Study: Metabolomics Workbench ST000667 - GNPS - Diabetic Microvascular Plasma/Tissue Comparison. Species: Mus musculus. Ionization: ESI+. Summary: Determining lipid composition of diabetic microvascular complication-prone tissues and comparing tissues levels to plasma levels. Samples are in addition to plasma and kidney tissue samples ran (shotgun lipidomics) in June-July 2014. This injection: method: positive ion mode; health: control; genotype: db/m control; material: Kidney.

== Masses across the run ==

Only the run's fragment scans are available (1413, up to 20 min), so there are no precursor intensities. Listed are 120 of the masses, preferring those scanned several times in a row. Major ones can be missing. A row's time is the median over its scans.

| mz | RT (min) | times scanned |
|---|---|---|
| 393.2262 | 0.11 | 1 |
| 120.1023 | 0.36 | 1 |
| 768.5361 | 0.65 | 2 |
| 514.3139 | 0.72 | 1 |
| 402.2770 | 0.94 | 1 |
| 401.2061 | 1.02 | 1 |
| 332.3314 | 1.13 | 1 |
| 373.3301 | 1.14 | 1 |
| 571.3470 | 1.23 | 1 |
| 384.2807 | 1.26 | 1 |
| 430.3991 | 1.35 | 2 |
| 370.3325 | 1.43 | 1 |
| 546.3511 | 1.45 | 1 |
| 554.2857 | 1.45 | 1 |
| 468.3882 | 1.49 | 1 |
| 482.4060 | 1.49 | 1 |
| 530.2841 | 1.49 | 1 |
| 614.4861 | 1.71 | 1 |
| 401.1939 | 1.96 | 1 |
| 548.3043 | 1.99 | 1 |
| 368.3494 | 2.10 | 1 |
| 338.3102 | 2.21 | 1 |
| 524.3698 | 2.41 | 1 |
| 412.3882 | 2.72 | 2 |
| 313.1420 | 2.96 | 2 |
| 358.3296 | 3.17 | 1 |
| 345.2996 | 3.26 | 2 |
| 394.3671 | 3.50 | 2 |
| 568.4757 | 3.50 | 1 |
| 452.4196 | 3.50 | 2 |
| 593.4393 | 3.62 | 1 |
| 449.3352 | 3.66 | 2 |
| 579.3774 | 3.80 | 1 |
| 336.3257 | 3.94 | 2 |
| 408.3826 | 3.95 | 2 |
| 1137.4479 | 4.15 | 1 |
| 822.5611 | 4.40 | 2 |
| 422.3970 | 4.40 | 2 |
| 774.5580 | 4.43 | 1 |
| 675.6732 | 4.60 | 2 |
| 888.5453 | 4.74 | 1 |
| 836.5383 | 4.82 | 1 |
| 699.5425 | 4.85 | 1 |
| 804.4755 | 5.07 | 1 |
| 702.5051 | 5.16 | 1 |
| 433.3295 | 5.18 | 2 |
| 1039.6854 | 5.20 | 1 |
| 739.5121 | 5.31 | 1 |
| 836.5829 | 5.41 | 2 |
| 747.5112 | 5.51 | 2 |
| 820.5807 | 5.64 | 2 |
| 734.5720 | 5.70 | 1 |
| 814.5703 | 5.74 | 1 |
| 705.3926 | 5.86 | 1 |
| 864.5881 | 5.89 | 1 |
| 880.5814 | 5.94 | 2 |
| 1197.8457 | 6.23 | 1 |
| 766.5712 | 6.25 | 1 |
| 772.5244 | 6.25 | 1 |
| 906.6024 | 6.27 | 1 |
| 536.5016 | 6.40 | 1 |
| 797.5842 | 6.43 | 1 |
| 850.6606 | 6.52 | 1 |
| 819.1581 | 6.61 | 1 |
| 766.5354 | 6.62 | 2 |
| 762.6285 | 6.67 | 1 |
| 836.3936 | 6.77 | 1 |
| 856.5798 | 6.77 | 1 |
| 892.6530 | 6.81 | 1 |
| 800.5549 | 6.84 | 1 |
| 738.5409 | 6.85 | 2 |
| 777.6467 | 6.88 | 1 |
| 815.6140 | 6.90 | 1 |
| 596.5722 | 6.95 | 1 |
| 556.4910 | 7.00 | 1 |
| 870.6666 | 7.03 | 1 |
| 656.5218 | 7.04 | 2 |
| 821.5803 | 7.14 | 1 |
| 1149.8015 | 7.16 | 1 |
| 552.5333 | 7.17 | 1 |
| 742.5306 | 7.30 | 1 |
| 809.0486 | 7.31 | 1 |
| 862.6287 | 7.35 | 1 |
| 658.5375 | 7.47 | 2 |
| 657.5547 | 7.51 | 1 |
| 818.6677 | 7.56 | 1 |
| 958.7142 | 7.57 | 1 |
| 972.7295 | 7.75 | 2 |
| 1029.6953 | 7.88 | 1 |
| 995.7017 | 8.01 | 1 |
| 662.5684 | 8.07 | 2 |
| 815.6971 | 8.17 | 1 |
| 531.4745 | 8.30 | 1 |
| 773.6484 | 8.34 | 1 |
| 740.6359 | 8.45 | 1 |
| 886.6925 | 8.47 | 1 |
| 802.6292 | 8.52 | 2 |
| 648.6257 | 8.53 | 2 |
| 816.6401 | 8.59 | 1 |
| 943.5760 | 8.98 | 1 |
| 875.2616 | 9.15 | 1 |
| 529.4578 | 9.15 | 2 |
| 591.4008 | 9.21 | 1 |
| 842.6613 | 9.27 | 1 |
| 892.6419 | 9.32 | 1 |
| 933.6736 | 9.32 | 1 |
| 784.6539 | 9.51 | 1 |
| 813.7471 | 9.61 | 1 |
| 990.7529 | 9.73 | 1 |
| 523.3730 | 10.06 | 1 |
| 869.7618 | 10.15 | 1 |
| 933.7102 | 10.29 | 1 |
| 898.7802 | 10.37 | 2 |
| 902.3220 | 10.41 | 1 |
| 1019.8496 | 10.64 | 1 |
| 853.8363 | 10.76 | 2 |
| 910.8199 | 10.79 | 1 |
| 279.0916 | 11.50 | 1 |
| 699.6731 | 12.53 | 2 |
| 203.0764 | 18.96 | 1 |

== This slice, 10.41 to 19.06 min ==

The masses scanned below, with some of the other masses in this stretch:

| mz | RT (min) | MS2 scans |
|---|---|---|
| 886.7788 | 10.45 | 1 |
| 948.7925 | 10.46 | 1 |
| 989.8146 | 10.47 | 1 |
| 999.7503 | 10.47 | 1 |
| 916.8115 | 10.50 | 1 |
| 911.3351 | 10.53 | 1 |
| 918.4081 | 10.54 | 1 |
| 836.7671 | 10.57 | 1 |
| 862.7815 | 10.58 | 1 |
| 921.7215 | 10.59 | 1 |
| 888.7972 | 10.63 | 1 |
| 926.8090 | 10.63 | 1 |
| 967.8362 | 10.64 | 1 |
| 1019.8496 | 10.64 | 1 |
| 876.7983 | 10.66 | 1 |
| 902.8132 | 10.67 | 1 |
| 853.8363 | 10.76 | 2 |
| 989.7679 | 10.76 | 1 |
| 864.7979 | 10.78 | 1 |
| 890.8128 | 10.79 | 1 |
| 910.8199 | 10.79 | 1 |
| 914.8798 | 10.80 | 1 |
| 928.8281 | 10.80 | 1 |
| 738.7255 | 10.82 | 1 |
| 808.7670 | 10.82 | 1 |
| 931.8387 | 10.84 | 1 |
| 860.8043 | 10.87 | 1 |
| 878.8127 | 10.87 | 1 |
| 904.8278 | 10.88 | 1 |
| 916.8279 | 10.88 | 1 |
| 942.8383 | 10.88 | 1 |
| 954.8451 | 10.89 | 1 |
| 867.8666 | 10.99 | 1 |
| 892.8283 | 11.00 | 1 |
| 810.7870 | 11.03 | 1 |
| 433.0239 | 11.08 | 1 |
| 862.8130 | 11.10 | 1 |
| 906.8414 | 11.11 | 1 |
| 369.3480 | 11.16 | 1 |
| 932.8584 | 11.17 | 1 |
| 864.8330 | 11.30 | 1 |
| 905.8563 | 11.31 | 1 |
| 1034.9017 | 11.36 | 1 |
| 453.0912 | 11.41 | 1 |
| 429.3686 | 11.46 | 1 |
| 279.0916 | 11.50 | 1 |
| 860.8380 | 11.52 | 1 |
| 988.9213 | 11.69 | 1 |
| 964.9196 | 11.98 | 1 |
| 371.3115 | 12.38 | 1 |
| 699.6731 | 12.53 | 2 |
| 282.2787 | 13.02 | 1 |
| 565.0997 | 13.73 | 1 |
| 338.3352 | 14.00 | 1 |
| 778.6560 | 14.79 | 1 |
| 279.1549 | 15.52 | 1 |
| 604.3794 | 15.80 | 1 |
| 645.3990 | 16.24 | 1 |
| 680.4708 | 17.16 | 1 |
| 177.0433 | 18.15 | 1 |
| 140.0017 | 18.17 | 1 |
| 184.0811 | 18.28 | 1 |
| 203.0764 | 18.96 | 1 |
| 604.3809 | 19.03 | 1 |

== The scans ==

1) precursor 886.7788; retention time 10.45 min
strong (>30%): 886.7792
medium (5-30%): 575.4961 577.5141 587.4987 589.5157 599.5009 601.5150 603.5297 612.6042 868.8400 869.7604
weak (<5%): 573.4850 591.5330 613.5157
[M+NH4]+ of TG 53:4, C56H100O6 (rule-based lipid annotation). Sum composition; the individual chains are not resolved.
Peak assignments:
  573.4850: C37H65O4+
  591.5330: C38H71O4+
  599.5009: C39H67O4+
  869.7604: C56H101O6+ (NH3 lost)
  886.7792: C56H104NO6+ precursor

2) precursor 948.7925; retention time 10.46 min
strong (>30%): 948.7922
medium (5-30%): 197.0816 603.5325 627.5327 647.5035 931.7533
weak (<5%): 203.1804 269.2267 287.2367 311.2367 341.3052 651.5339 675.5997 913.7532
[M+NH4]+ of TG 58:8, C61H102O6 (rule-based lipid annotation).
Peak assignments:
  197.0816: C10H13O4+
  203.1804: C15H23+
  269.2267: C20H29+
  287.2367: C20H31O+
  311.2367: C22H31O+
  341.3052: C21H41O3+
  603.5325: C39H71O4+
  627.5327: C41H71O4+
  647.5035: C43H67O4+
  651.5339: C43H71O4+
  948.7922: C61H106NO6+ precursor

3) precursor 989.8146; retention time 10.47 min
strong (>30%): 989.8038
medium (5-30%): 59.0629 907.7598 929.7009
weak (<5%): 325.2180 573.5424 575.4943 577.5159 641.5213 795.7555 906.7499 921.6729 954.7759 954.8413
Reads as siloxane background ion. A better scan would help confirm this. Confidence 0.92.

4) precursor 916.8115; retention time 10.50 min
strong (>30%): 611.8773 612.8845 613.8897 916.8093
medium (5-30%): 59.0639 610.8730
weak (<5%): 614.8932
Ion formula probably C58H108NO6+. What was isolated is the M+2 isotope of that ion.

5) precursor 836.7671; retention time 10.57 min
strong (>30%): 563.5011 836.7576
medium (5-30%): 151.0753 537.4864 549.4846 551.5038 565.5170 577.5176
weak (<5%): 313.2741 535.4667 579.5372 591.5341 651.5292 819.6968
Level 3: TG 49:1 | C52H98O6 | [M+NH4]+.
Peak assignments:
  151.0753: C9H11O2+
  537.4864: C34H65O4+
  551.5038: C35H67O4+
  563.5011: C36H67O4+
  565.5170: C36H69O4+
  577.5176: C37H69O4+
  579.5372: C37H71O4+
  591.5341: C38H71O4+

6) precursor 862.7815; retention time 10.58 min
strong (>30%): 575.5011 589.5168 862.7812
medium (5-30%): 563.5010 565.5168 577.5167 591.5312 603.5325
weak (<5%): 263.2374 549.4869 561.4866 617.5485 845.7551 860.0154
Lipid: TG 51:2 (C54H100O6, [M+NH4]+).
Peak assignments:
  549.4869: C35H65O4+
  561.4866: C36H65O4+
  563.5010: C36H67O4+
  565.5168: C36H69O4+
  575.5011: C37H67O4+
  577.5167: C37H69O4+
  589.5168: C38H69O4+
  603.5325: C39H71O4+
  845.7551: C54H101O6+ (NH3 lost)
  862.7812: C54H104NO6+ precursor

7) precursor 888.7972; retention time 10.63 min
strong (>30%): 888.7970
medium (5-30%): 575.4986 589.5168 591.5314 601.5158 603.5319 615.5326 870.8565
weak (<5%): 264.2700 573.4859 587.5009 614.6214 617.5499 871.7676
triacylglycerol; TG 53:3; C56H102O6; [M+NH4]+.
Peak assignments:
  573.4859: C37H65O4+
  587.5009: C38H67O4+
  589.5168: C38H69O4+
  603.5319: C39H71O4+
  614.6214: C42H80NO+
  615.5326: C40H71O4+
  617.5499: C40H73O4+
  888.7970: C56H106NO6+ precursor

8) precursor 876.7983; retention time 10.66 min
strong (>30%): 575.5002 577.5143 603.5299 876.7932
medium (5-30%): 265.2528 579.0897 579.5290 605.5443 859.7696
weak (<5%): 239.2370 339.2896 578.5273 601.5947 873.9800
[M+NH4]+ of TG 52:2, C55H102O6 (rule-based lipid annotation).
Peak assignments:
  265.2528: C18H33O+
  876.7932: C55H106NO6+ precursor

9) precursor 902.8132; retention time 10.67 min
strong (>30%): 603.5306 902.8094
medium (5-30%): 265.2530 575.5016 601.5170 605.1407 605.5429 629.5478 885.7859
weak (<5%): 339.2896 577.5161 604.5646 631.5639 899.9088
Level 3: TG 54:3 | C57H104O6 | [M+NH4]+. Sum composition; the individual chains are not resolved.
Peak assignments:
  265.2530: C18H33O+
  339.2896: C21H39O3+
  575.5016: C37H67O4+
  601.5170: C39H69O4+
  629.5478: C41H73O4+
  885.7859: C57H105O6+ (NH3 lost)
  902.8094: C57H108NO6+ precursor

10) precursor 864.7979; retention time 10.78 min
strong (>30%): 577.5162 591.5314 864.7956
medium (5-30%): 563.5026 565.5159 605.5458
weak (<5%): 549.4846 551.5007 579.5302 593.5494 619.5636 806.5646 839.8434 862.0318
Level 3: TG 51:1 | C54H102O6 | [M+NH4]+.
Peak assignments:
  551.5007: C35H67O4+
  563.5026: C36H67O4+
  577.5162: C37H69O4+
  593.5494: C38H73O4+
  864.7956: C54H106NO6+ precursor

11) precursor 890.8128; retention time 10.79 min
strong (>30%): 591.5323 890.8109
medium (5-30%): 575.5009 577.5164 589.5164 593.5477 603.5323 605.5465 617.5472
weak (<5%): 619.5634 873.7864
Lipid: TG 53:2 (C56H104O6, [M+NH4]+).
Peak assignments:
  575.5009: C37H67O4+
  577.5164: C37H69O4+
  589.5164: C38H69O4+
  591.5323: C38H71O4+
  593.5477: C38H73O4+
  603.5323: C39H71O4+
  617.5472: C40H73O4+
  619.5634: C40H75O4+
  873.7864: C56H105O6+ (NH3 lost)
  890.8109: C56H108NO6+ precursor

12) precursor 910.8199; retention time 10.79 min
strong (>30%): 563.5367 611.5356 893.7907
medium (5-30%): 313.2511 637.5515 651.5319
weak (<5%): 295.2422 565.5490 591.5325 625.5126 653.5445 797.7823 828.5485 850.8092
The ion is C59H108NO5+. Another ion of the same compound would help confirm this.

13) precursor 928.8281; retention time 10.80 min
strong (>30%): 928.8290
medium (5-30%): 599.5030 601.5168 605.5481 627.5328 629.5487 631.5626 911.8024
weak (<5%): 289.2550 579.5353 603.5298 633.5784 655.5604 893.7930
Level 3: TG 56:4 | C59H106O6 | [M+NH4]+.
Peak assignments:
  579.5353: C37H71O4+
  599.5030: C39H67O4+
  601.5168: C39H69O4+
  605.5481: C39H73O4+
  627.5328: C41H71O4+
  629.5487: C41H73O4+
  633.5784: C41H77O4+
  893.7930: C59H105O5+ (H2O + NH3 lost)
  911.8024: C59H107O6+ (NH3 lost)
  928.8290: C59H110NO6+ precursor

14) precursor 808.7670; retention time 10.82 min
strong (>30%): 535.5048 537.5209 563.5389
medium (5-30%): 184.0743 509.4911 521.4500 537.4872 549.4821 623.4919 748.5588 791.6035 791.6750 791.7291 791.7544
The ion is C51H102NO5+. A better scan would help confirm this.

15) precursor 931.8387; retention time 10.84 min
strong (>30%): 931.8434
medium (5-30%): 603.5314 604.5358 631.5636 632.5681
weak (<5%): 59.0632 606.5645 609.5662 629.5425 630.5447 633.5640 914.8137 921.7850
Ion formula probably C58H111N2O6+. Another ion of the same compound would help confirm this. Confidence 0.57.
Peak assignments:
  603.5314: C34H71N2O6+
  914.8137: C58H108NO6+ (NH3 lost)
  931.8434: C58H111N2O6+ precursor

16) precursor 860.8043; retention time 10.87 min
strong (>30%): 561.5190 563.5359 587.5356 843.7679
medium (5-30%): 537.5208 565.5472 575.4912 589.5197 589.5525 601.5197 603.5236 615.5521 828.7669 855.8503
Ion formula probably C55H106NO5+. A better scan would help confirm this.

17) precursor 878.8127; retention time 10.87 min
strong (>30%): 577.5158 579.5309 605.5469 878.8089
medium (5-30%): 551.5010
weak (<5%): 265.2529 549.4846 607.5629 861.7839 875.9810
triacylglycerol; TG 52:1; C55H104O6; [M+NH4]+.
Peak assignments:
  551.5010: C35H67O4+
  607.5629: C39H75O4+
  878.8089: C55H108NO6+ precursor

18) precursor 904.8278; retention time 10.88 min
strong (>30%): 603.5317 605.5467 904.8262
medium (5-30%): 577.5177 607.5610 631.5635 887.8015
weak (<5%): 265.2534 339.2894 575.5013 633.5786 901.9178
[M+NH4]+ of TG 54:2, C57H106O6 (rule-based lipid annotation).
Peak assignments:
  265.2534: C18H33O+
  575.5013: C37H67O4+
  577.5177: C37H69O4+
  603.5317: C39H71O4+
  631.5635: C41H75O4+
  887.8015: C57H107O6+ (NH3 lost)
  904.8262: C57H110NO6+ precursor

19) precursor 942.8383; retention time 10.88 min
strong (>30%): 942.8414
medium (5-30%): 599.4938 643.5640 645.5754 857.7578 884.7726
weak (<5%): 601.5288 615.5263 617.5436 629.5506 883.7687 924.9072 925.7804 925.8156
The ion is C60H110NO6+. Confidence 0.93. Class: Glycerolipids. What was isolated is the M+2 isotope of that ion.

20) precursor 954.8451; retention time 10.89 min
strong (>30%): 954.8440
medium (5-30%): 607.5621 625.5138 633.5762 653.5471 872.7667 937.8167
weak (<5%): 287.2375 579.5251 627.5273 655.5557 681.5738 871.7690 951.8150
The ion is C61H112NO6+. A better scan would help confirm this.

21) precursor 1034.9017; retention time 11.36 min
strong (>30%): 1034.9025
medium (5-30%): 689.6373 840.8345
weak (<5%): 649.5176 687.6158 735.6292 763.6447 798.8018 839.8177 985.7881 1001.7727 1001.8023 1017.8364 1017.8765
Ion formula probably C65H121NNaO6+. Another ion of the same compound would help confirm this.

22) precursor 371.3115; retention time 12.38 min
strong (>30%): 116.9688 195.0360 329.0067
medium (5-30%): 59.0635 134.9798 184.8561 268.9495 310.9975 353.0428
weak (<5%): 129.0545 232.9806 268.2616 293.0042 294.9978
Ion formula probably C22H43O4+. The call may need more than this one scan. Much of the strong signal is not assigned to this ion.

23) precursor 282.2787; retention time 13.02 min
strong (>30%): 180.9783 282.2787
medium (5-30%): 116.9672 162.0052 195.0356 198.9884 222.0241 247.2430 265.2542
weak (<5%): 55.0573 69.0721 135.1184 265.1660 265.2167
Mass differences fit NH3 to 265.2542, H2O + NH3 to 247.2430.

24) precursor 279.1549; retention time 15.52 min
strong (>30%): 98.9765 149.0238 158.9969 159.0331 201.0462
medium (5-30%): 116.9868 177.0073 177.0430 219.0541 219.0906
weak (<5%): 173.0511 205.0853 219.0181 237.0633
Likely calcium adduct ion: CaC10H27N2O4+. Confidence 0.73.

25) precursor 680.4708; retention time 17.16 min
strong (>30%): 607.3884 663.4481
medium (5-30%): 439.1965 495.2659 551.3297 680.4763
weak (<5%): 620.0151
Mass differences fit NH3 to 663.4481. Formula candidates: C35H72NO7P2+ 0.11.

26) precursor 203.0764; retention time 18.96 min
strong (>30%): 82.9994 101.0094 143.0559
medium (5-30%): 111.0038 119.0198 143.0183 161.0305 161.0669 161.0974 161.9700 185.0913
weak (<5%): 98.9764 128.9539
Mass differences fit C2H2O to 161.0669, C3H6 to 161.0305, C2H4O2 to 143.0559.

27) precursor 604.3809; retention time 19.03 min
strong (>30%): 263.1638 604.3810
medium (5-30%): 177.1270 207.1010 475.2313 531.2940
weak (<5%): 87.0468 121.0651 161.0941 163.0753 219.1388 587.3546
[M+NH4]+ of C34H50O8: Cc1cc(CCC(=O)OCCOCCOCCOC(=O)CCc2cc(C)c(O)c(C(C)(C)C)c2)cc(C(C)(C)C)c1O, or an isomer much like it. Confidence 0.96. Class: Benzene and substituted derivatives.
Peak assignments:
  121.0651: C8H9O+
  163.0753: C10H11O2+
  177.1270: C12H17O+
  207.1010: C12H15O3+
  219.1388: C14H19O2+
  263.1638: C16H23O3+
  475.2313: C26H35O8+
  531.2940: C30H43O8+ (C4H11N lost)
  604.3810: C34H54NO8+ precursor
Candidates for C34H50O8 [M+NH4]+, with the chance of each:
  Cc1cc(CCC(=O)OCCOCCOCCOC(=O)CCc2cc(C)c(O)c(C(C)(C)C)c2)cc(C(C)(C)C)c1O 40%
  Cc1cc(O)c(C(C)(C)C)cc1CCC(=O)OCCOCCOCCOC(=O)CCc1cc(C(C)(C)C)c(O)cc1C 5%
  something else 55%

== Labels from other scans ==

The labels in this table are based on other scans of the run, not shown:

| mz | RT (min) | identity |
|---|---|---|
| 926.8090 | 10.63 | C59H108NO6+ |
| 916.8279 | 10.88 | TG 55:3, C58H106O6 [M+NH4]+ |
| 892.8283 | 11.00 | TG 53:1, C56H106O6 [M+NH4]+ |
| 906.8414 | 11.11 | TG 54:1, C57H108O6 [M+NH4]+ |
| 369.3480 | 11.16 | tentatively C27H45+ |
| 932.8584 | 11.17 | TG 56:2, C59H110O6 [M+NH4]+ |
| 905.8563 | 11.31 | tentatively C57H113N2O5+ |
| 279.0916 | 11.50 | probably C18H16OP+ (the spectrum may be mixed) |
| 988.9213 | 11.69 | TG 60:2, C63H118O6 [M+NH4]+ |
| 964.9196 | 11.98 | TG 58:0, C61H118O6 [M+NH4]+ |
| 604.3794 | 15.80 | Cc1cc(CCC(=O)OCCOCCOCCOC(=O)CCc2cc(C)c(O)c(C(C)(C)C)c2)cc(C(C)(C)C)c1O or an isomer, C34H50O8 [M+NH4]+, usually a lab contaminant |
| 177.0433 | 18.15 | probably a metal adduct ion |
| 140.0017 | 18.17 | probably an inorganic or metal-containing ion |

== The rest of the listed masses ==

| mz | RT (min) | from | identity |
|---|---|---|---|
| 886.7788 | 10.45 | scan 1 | TG 53:4, C56H100O6 [M+NH4]+ |
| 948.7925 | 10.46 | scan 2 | TG 58:8, C61H102O6 [M+NH4]+ |
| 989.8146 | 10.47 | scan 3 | probably a siloxane background ion |
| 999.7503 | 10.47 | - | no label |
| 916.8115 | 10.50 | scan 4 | perhaps an isotope peak of C58H108NO6+ |
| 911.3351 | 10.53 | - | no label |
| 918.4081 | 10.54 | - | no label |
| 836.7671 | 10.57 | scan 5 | TG 49:1, C52H98O6 [M+NH4]+ |
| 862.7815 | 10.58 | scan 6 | TG 51:2, C54H100O6 [M+NH4]+ |
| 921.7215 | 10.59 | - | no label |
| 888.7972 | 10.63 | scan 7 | TG 53:3, C56H102O6 [M+NH4]+ |
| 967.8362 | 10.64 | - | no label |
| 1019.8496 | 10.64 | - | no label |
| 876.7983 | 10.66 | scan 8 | TG 52:2, C55H102O6 [M+NH4]+ |
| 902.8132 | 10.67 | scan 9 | TG 54:3, C57H104O6 [M+NH4]+ |
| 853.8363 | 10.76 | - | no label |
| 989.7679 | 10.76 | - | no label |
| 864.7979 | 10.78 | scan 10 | TG 51:1, C54H102O6 [M+NH4]+ |
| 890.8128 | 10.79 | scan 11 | TG 53:2, C56H104O6 [M+NH4]+ |
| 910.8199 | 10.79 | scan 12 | probably C59H108NO5+ |
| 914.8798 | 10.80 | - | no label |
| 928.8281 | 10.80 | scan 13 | TG 56:4, C59H106O6 [M+NH4]+ |
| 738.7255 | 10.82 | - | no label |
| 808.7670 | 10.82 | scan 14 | probably C51H102NO5+ |
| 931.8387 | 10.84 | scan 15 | tentatively C58H111N2O6+ |
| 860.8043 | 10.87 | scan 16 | tentatively C55H106NO5+ |
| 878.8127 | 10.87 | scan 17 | TG 52:1, C55H104O6 [M+NH4]+ |
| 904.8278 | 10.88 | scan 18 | TG 54:2, C57H106O6 [M+NH4]+ |
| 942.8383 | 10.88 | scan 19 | perhaps an isotope peak of C60H110NO6+ |
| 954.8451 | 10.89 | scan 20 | probably C61H112NO6+ |
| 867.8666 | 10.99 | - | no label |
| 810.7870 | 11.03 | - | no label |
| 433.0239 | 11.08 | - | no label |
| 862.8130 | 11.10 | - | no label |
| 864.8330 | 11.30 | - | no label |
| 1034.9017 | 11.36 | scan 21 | tentatively C65H121NNaO6+ |
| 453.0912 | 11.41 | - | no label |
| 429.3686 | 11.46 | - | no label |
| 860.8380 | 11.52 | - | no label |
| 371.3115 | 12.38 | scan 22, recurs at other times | tentatively C22H43O4+ (the spectrum may be mixed) (perhaps background, or a peak's tail) |
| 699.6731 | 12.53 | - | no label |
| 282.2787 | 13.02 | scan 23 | no label |
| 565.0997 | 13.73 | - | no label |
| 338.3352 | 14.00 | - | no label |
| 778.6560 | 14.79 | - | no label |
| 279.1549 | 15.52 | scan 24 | probably a calcium adduct ion |
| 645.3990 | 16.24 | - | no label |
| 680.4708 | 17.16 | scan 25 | no label |
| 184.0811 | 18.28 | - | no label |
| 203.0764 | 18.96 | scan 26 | no label |
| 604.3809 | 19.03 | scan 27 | Cc1cc(CCC(=O)OCCOCCOCCOC(=O)CCc2cc(C)c(O)c(C(C)(C)C)c2)cc(C(C)(C)C)c1O or an isomer, C34H50O8 [M+NH4]+, usually a lab contaminant |